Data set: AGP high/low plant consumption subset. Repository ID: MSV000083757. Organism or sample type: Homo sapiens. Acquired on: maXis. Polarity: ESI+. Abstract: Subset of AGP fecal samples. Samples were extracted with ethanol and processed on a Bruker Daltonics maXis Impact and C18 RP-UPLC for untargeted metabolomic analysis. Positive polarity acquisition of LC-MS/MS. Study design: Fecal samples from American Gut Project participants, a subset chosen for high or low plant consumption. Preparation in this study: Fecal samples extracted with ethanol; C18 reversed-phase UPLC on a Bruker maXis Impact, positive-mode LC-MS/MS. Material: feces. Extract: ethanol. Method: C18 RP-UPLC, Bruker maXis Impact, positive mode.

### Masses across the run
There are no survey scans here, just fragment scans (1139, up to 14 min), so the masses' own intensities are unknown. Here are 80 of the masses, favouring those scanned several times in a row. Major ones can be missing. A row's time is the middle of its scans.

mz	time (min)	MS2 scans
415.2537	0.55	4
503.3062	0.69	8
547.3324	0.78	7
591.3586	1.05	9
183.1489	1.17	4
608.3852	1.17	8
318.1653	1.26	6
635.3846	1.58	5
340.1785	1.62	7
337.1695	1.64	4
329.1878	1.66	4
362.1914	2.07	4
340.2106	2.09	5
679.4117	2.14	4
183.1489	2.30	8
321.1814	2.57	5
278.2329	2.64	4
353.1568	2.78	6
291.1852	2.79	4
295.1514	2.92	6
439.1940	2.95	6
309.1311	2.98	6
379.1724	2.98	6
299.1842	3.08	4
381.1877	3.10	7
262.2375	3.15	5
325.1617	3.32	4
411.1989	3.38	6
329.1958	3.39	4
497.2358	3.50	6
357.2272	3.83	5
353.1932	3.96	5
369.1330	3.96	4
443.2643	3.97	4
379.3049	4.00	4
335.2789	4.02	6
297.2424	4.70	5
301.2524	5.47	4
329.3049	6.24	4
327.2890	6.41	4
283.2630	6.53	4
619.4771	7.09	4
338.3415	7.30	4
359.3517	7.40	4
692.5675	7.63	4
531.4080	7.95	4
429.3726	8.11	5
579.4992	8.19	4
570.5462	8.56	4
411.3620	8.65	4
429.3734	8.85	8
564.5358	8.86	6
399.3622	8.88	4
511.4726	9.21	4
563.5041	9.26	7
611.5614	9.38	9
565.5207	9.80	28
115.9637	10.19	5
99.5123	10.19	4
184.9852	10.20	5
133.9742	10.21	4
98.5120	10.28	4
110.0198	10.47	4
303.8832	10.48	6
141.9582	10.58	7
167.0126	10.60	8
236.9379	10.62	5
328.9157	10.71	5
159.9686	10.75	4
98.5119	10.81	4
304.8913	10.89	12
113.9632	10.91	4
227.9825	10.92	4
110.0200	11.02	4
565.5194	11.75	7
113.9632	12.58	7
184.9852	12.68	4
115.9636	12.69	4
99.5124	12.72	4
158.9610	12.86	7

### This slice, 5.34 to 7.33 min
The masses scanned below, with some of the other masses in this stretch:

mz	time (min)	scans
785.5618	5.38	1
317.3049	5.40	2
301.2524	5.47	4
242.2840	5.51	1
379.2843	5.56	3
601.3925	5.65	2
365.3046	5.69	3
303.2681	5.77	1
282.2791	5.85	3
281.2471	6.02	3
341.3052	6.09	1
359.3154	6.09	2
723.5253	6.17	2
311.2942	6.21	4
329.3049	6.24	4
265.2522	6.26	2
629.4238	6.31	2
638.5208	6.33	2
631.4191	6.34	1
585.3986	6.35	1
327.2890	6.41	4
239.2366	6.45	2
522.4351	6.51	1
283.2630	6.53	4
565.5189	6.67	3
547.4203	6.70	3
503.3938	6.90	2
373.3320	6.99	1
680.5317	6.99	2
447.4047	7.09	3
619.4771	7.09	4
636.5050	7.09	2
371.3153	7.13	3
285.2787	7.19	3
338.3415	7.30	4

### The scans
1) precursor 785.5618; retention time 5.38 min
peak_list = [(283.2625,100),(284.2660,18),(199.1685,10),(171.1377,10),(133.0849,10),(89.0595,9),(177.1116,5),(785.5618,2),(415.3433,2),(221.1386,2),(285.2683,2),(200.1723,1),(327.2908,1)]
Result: [M+H]+ of C40H80O14; a weak lead is CCCCCCCCCCCCCCCC(=O)OCCOCCOCCOCCOCCOCCOCCOCCOCCOCCOCCOCCO or something close to it. Estimated probability 0.66.
Peak formulas, by exact mass:
  785.5618 = C40H81O14+ precursor
  283.2625 = C18H35O2+
  199.1685 = C12H23O2+
  177.1116 = C8H17O4+
  171.1377 = C10H19O2+
  133.0849 = C6H13O3+
  89.0595 = C4H9O2+

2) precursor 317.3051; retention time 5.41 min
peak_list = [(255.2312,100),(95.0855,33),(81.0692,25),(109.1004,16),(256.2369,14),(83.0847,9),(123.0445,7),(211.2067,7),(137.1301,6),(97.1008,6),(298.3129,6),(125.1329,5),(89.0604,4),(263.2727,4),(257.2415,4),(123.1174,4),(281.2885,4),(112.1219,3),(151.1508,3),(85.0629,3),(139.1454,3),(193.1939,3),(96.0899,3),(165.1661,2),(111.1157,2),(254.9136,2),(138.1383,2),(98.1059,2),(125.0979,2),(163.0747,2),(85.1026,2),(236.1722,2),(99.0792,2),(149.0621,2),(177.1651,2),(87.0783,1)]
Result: Likely formula C19H40O3 ([M+H]+, ion C19H41O3+). Estimated probability 0.93. Class: Fatty Acyls.
Peak formulas, by exact mass:
  263.2727 = C19H35+ (3 H2O lost)
  255.2312 = C16H31O2+
  125.1329 = C9H17+
  109.1004 = C8H13+
  97.1008 = C7H13+
  95.0855 = C7H11+
  83.0847 = C6H11+
  81.0692 = C6H9+

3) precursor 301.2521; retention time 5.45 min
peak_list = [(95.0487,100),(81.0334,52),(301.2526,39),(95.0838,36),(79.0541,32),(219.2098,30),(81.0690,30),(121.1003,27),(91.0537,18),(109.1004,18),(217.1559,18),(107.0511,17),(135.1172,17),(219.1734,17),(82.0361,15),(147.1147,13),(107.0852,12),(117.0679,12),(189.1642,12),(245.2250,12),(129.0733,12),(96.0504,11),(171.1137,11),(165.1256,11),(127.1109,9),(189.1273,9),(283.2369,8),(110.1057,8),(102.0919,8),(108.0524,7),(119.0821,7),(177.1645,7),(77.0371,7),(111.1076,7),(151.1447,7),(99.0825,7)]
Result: Ion formula C21H33O+; adduct and structure open. Estimated probability 0.99.
Peak formulas, by exact mass:
  301.2526 = C21H33O+ precursor
  245.2250 = C18H29+ (C3H4O lost)
  219.2098 = C16H27+ (C5H6O lost)
  219.1734 = C15H23O+ (C6H10 lost)
  189.1642 = C14H21+
  189.1273 = C13H17O+
  135.1172 = C10H15+
  127.1109 = C8H15O+
  121.1003 = C9H13+
  109.1004 = C8H13+
  107.0852 = C8H11+
  95.0487 = C6H7O+
  91.0537 = C7H7+
  81.0690 = C6H9+
  81.0334 = C5H5O+
  79.0541 = C6H7+

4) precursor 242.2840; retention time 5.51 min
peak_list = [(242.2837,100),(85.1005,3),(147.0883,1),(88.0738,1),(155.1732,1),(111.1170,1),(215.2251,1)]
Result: Ion formula C16H36N+; adduct and structure open. Estimated probability 1.00.
Peak formulas, by exact mass:
  242.2837 = C16H36N+ precursor
  111.1170 = C8H15+
  85.1005 = C6H13+

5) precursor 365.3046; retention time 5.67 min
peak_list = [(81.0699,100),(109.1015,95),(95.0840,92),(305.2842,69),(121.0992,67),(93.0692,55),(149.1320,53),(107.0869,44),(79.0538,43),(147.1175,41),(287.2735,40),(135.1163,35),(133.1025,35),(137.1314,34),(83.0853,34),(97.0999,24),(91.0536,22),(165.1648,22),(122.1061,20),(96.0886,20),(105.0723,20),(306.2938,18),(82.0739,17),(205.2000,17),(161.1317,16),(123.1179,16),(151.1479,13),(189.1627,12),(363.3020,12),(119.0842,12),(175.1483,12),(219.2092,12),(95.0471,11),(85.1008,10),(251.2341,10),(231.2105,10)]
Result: Ion formula C23H41O3+; adduct and structure open. Estimated probability 1.00.
Peak formulas, by exact mass:
  305.2842 = C21H37O+ (C2H4O2 lost)
  287.2735 = C21H35+ (C2H6O3 lost)
  231.2105 = C17H27+
  189.1627 = C14H21+
  175.1483 = C13H19+
  161.1317 = C12H17+
  151.1479 = C11H19+
  149.1320 = C11H17+
  137.1314 = C10H17+
  135.1163 = C10H15+
  109.1015 = C8H13+
  93.0692 = C7H9+
  91.0536 = C7H7+
  85.1008 = C6H13+
  83.0853 = C6H11+
  81.0699 = C6H9+
  79.0538 = C6H7+

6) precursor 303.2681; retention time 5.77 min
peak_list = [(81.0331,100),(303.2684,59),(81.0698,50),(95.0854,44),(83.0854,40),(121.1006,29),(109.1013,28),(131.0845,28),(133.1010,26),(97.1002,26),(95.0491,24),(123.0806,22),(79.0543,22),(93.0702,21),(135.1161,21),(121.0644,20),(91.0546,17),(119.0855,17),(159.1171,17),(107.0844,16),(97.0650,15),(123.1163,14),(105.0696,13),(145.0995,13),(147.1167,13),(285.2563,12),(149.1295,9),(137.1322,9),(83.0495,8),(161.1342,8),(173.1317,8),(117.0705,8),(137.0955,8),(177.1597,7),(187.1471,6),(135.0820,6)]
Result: Ion formula C21H35O+; adduct and structure open. Estimated probability 1.00.
Possible structures for C21H34O [M+H]+ (probability):
  2-[(8Z,11Z)-heptadeca-8,11-dienyl]furan, CCCCCC=CCC=CCCCCCCCc1ccco1 (11%)
  none of these (89%)
Peak formulas, by exact mass:
  303.2684 = C21H35O+ precursor
  285.2563 = C21H33+ (H2O lost)
  187.1471 = C14H19+
  173.1317 = C13H17+
  159.1171 = C12H15+
  147.1167 = C11H15+
  137.1322 = C10H17+
  137.0955 = C9H13O+
  135.1161 = C10H15+
  133.1010 = C10H13+
  131.0845 = C10H11+
  123.1163 = C9H15+
  123.0806 = C8H11O+
  121.1006 = C9H13+
  121.0644 = C8H9O+
  119.0855 = C9H11+
  117.0705 = C9H9+
  109.1013 = C8H13+
  107.0844 = C8H11+
  105.0696 = C8H9+
  97.1002 = C7H13+
  97.0650 = C6H9O+
  95.0854 = C7H11+
  95.0491 = C6H7O+
  93.0702 = C7H9+
  91.0546 = C7H7+
  83.0854 = C6H11+
  83.0495 = C5H7O+
  81.0698 = C6H9+
  81.0331 = C5H5O+
  79.0543 = C6H7+

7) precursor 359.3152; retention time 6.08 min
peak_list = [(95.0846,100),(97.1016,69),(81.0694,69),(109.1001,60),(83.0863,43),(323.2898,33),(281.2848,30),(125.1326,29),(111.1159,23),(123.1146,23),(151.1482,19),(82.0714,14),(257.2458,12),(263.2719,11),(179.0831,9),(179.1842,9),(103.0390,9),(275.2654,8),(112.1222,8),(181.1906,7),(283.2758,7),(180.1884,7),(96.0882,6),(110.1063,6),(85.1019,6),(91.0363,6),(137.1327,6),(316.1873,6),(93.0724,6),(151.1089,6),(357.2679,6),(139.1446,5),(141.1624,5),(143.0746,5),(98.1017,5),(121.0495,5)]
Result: Likely formula C21H42O4 ([M+H]+, ion C21H43O4+). Estimated probability 0.97.
Possible structures for C21H42O4 [M+H]+ (probability):
  CCCCCCCCCCCCCCCC(O)CC(O)COC(C)=O (in silico) (15%)
  none of these (85%)
Peak formulas, by exact mass:
  263.2719 = C19H35+
  257.2458 = C16H33O2+
  151.1482 = C11H19+
  137.1327 = C10H17+
  125.1326 = C9H17+
  121.0495 = C4H9O4+
  111.1159 = C8H15+
  109.1001 = C8H13+
  103.0390 = C4H7O3+
  97.1016 = C7H13+
  95.0846 = C7H11+
  85.1019 = C6H13+
  83.0863 = C6H11+
  81.0694 = C6H9+

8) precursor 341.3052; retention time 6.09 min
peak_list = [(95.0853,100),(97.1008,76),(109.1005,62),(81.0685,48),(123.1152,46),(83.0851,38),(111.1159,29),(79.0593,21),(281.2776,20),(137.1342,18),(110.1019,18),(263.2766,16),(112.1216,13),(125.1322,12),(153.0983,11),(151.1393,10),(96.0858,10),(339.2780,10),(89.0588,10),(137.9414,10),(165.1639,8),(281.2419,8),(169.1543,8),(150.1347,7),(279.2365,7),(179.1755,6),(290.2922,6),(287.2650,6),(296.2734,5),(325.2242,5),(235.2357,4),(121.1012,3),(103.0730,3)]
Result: Appears at about the same time as scan 7, and together they fit one molecule, C21H42O4, as [M+H]+ there and [M+H-H2O]+ here. That would make the ion C21H41O3+.
Peak formulas, by exact mass:
  165.1639 = C12H21+
  125.1322 = C9H17+
  111.1159 = C8H15+
  109.1005 = C8H13+
  97.1008 = C7H13+
  95.0853 = C7H11+
  83.0851 = C6H11+

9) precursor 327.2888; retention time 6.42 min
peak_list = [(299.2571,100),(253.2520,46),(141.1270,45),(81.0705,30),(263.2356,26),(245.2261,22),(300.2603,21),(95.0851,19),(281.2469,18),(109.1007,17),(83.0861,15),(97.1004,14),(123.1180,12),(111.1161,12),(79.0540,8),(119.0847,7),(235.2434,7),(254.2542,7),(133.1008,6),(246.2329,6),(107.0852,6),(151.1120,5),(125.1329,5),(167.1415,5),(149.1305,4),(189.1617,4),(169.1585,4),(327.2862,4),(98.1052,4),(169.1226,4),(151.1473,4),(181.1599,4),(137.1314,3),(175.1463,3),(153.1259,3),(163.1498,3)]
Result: Likely formula C20H38O3 ([M+H]+, ion C20H39O3+). Estimated probability 0.98.
Possible structures for C20H38O3 [M+H]+ (probability):
  ethyl 10-oxooctadecanoate, CCCCCCCCC(=O)CCCCCCCCC(=O)OCC (25%)
  none of these (75%)
Peak formulas, by exact mass:
  327.2862 = C20H39O3+ precursor
  299.2571 = C18H35O3+ (C2H4 lost)
  281.2469 = C18H33O2+ (C2H6O lost)
  263.2356 = C18H31O+
  253.2520 = C17H33O+ (C3H6O2 lost)
  245.2261 = C18H29+
  169.1585 = C11H21O+
  151.1120 = C10H15O+
  141.1270 = C9H17O+
  133.1008 = C10H13+
  125.1329 = C9H17+
  119.0847 = C9H11+
  111.1161 = C8H15+
  109.1007 = C8H13+
  107.0852 = C8H11+
  97.1004 = C7H13+
  95.0851 = C7H11+
  83.0861 = C6H11+
  81.0705 = C6H9+
  79.0540 = C6H7+

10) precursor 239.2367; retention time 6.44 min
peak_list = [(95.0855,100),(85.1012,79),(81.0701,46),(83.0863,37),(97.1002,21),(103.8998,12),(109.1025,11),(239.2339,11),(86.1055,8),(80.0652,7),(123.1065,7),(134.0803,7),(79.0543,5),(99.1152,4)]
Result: Ion formula C16H31O+; adduct and structure open. Estimated probability 1.00.
Peak formulas, by exact mass:
  239.2339 = C16H31O+ precursor
  97.1002 = C7H13+
  95.0855 = C7H11+
  85.1012 = C6H13+
  83.0863 = C6H11+
  81.0701 = C6H9+
  79.0543 = C6H7+

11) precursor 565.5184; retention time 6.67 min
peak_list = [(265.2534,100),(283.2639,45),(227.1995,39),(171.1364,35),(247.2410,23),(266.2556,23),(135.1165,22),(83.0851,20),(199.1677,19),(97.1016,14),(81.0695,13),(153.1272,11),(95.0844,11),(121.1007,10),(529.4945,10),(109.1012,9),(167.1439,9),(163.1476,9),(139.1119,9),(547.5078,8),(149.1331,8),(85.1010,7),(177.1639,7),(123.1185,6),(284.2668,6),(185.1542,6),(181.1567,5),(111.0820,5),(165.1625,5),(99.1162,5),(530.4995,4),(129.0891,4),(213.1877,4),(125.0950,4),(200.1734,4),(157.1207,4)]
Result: Ion formula C36H69O4+; adduct and structure open.

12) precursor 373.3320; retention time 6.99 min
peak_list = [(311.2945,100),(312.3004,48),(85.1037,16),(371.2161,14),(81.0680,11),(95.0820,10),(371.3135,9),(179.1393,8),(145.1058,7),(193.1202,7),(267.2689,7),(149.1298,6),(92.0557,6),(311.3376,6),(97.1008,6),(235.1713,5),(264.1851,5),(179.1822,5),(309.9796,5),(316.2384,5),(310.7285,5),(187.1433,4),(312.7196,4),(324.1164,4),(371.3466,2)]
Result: Small ions: 97.1008 C7H13+. Tentative formulas, best first: C22H45O4+ 0.29. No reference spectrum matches.

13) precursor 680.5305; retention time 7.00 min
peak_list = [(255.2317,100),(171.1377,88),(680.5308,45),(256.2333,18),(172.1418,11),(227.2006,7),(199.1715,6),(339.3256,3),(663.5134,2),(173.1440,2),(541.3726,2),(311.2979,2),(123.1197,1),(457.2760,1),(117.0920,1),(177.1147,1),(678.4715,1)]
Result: Likely formula C36H70O10 ([M+NH4]+, ion C36H74NO10+). Estimated probability 0.97.
Possible structures for C36H70O10 [M+NH4]+ (probability):
  CCCCCCCCCCCCCC(=O)OCCOCCOCCOCCOCCOCCOCCOC(=O)CCCCCCC (in silico) (20%)
  none of these (80%)
Peak formulas, by exact mass:
  680.5308 = C36H74NO10+ precursor
  255.2317 = C16H31O2+
  227.2006 = C14H27O2+
  171.1377 = C10H19O2+

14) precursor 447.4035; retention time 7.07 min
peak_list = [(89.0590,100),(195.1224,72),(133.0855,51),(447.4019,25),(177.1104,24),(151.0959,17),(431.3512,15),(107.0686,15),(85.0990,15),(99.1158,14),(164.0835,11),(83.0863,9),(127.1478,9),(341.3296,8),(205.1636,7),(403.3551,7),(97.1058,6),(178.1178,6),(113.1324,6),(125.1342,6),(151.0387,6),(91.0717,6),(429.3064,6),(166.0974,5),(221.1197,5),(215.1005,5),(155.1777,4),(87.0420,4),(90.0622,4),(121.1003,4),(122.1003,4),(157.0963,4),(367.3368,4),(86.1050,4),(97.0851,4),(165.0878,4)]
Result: Likely formula C26H54O5 ([M+H]+, ion C26H55O5+). Estimated probability 0.91.
Possible structures for C26H54O5 [M+H]+ (probability):
  2-[2-[2-(2-octadecoxyethoxy)ethoxy]ethoxy]ethanol, CCCCCCCCCCCCCCCCCCOCCOCCOCCOCCO (49%)
  none of these (51%)
Peak formulas, by exact mass:
  447.4019 = C26H55O5+ precursor
  195.1224 = C8H19O5+
  151.0959 = C6H15O4+
  127.1478 = C9H19+
  121.1003 = C9H13+
  113.1324 = C8H17+
  99.1158 = C7H15+

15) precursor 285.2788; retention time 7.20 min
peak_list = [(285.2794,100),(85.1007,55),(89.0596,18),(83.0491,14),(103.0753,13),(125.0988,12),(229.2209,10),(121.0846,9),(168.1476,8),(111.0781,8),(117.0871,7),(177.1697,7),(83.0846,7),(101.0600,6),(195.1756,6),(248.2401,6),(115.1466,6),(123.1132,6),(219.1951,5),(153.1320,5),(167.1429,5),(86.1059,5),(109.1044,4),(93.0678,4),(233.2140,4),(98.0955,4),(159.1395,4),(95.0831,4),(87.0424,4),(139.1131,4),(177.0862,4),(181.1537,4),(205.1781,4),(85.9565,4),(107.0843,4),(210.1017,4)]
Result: Ion formula C18H37O2+; adduct and structure open. Estimated probability 0.99. Class: Fatty Acyls.
Peak formulas, by exact mass:
  285.2794 = C18H37O2+ precursor
  107.0843 = C8H11+
  103.0753 = C5H11O2+
  101.0600 = C5H9O2+
  85.1007 = C6H13+
  83.0846 = C6H11+
  83.0491 = C5H7O+

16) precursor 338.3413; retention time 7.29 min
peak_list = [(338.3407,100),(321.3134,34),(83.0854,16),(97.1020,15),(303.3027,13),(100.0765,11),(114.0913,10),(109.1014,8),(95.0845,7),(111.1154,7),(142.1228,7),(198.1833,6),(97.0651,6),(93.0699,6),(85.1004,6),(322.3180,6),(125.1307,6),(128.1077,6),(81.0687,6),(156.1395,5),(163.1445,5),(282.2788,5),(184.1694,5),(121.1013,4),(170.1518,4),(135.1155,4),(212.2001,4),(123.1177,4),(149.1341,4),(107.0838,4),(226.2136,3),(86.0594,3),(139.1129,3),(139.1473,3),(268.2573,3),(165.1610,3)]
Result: Likely formula C22H43NO ([M+H]+, ion C22H44NO+). Estimated probability 0.96. Class: Fatty Acyls.
Peak formulas, by exact mass:
  338.3407 = C22H44NO+ precursor
  321.3134 = C22H41O+ (NH3 lost)
  303.3027 = C22H39+ (H2O + NH3 lost)
  282.2788 = C18H36NO+ (C4H8 lost)
  212.2001 = C13H26NO+
  184.1694 = C11H22NO+
  142.1228 = C8H16NO+
  139.1473 = C10H19+
  128.1077 = C7H14NO+
  121.1013 = C9H13+
  114.0913 = C6H12NO+
  109.1014 = C8H13+
  97.0651 = C6H9O+
  95.0845 = C7H11+
  93.0699 = C7H9+
  86.0594 = C4H8NO+
  85.1004 = C6H13+
  83.0854 = C6H11+
  81.0687 = C6H9+

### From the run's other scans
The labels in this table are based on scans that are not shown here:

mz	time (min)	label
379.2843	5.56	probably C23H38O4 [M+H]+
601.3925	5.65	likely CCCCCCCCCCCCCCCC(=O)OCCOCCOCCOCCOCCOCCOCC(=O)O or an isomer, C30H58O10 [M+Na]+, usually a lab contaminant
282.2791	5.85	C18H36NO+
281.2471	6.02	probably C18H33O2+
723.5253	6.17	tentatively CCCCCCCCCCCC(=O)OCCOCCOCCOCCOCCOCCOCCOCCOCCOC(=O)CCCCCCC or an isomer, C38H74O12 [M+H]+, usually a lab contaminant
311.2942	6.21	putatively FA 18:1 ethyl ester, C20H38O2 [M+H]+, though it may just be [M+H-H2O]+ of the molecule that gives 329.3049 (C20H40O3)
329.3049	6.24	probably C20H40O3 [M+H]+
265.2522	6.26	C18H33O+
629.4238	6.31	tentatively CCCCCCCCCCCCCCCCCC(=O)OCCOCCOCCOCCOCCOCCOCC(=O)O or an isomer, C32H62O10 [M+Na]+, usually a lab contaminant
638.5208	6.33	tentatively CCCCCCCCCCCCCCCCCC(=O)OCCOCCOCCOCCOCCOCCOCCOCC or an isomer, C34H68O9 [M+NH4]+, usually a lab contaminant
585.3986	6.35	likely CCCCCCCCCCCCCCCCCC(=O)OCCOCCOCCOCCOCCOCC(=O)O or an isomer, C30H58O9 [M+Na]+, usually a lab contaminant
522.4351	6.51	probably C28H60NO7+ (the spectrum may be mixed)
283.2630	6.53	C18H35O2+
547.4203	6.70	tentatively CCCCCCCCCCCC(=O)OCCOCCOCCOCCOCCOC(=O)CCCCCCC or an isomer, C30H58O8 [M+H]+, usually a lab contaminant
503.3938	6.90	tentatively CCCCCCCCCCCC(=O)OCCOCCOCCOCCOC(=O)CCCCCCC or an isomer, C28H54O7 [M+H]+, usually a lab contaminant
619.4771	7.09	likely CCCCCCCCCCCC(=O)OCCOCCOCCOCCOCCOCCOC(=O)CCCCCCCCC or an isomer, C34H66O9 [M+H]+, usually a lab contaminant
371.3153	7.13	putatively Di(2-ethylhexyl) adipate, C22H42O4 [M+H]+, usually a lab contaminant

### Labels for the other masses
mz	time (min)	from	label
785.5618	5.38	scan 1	tentatively CCCCCCCCCCCCCCCC(=O)OCCOCCOCCOCCOCCOCCOCCOCCOCCOCCOCCOCCO or an isomer, C40H80O14 [M+H]+, usually a lab contaminant
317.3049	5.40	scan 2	probably C19H40O3 [M+H]+
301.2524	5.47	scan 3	C21H33O+
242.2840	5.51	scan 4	C16H36N+
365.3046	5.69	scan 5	C23H41O3+
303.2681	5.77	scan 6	C21H35O+
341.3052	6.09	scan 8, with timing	probably [M+H-H2O]+ of the molecule that gives 359.3154 (C21H42O4)
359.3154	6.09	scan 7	probably C21H42O4 [M+H]+
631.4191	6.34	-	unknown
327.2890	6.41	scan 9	probably C20H38O3 [M+H]+
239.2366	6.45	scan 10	C16H31O+
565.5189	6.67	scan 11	probably C36H69O4+
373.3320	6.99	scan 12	unknown
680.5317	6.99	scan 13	probably C36H70O10 [M+NH4]+
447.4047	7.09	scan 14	probably C26H54O5 [M+H]+
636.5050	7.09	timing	probably [M+NH4]+ of the molecule that gives 619.4771 (C34H66O9), usually a lab contaminant
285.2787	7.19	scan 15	C18H37O2+
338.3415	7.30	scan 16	probably C22H43NO [M+H]+

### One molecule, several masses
- At 6.09 min, 2 masses probably come from one molecule, C21H42O4: 359.3154 [M+H]+ and 341.3052 [M+H-H2O]+.
- At 7.09 min, 2 masses probably come from one molecule, likely CCCCCCCCCCCC(=O)OCCOCCOCCOCCOCCOCCOC(=O)CCCCCCCCC or an isomer (C34H66O9), usually a lab contaminant: 619.4771 [M+H]+ and 636.5050 [M+NH4]+.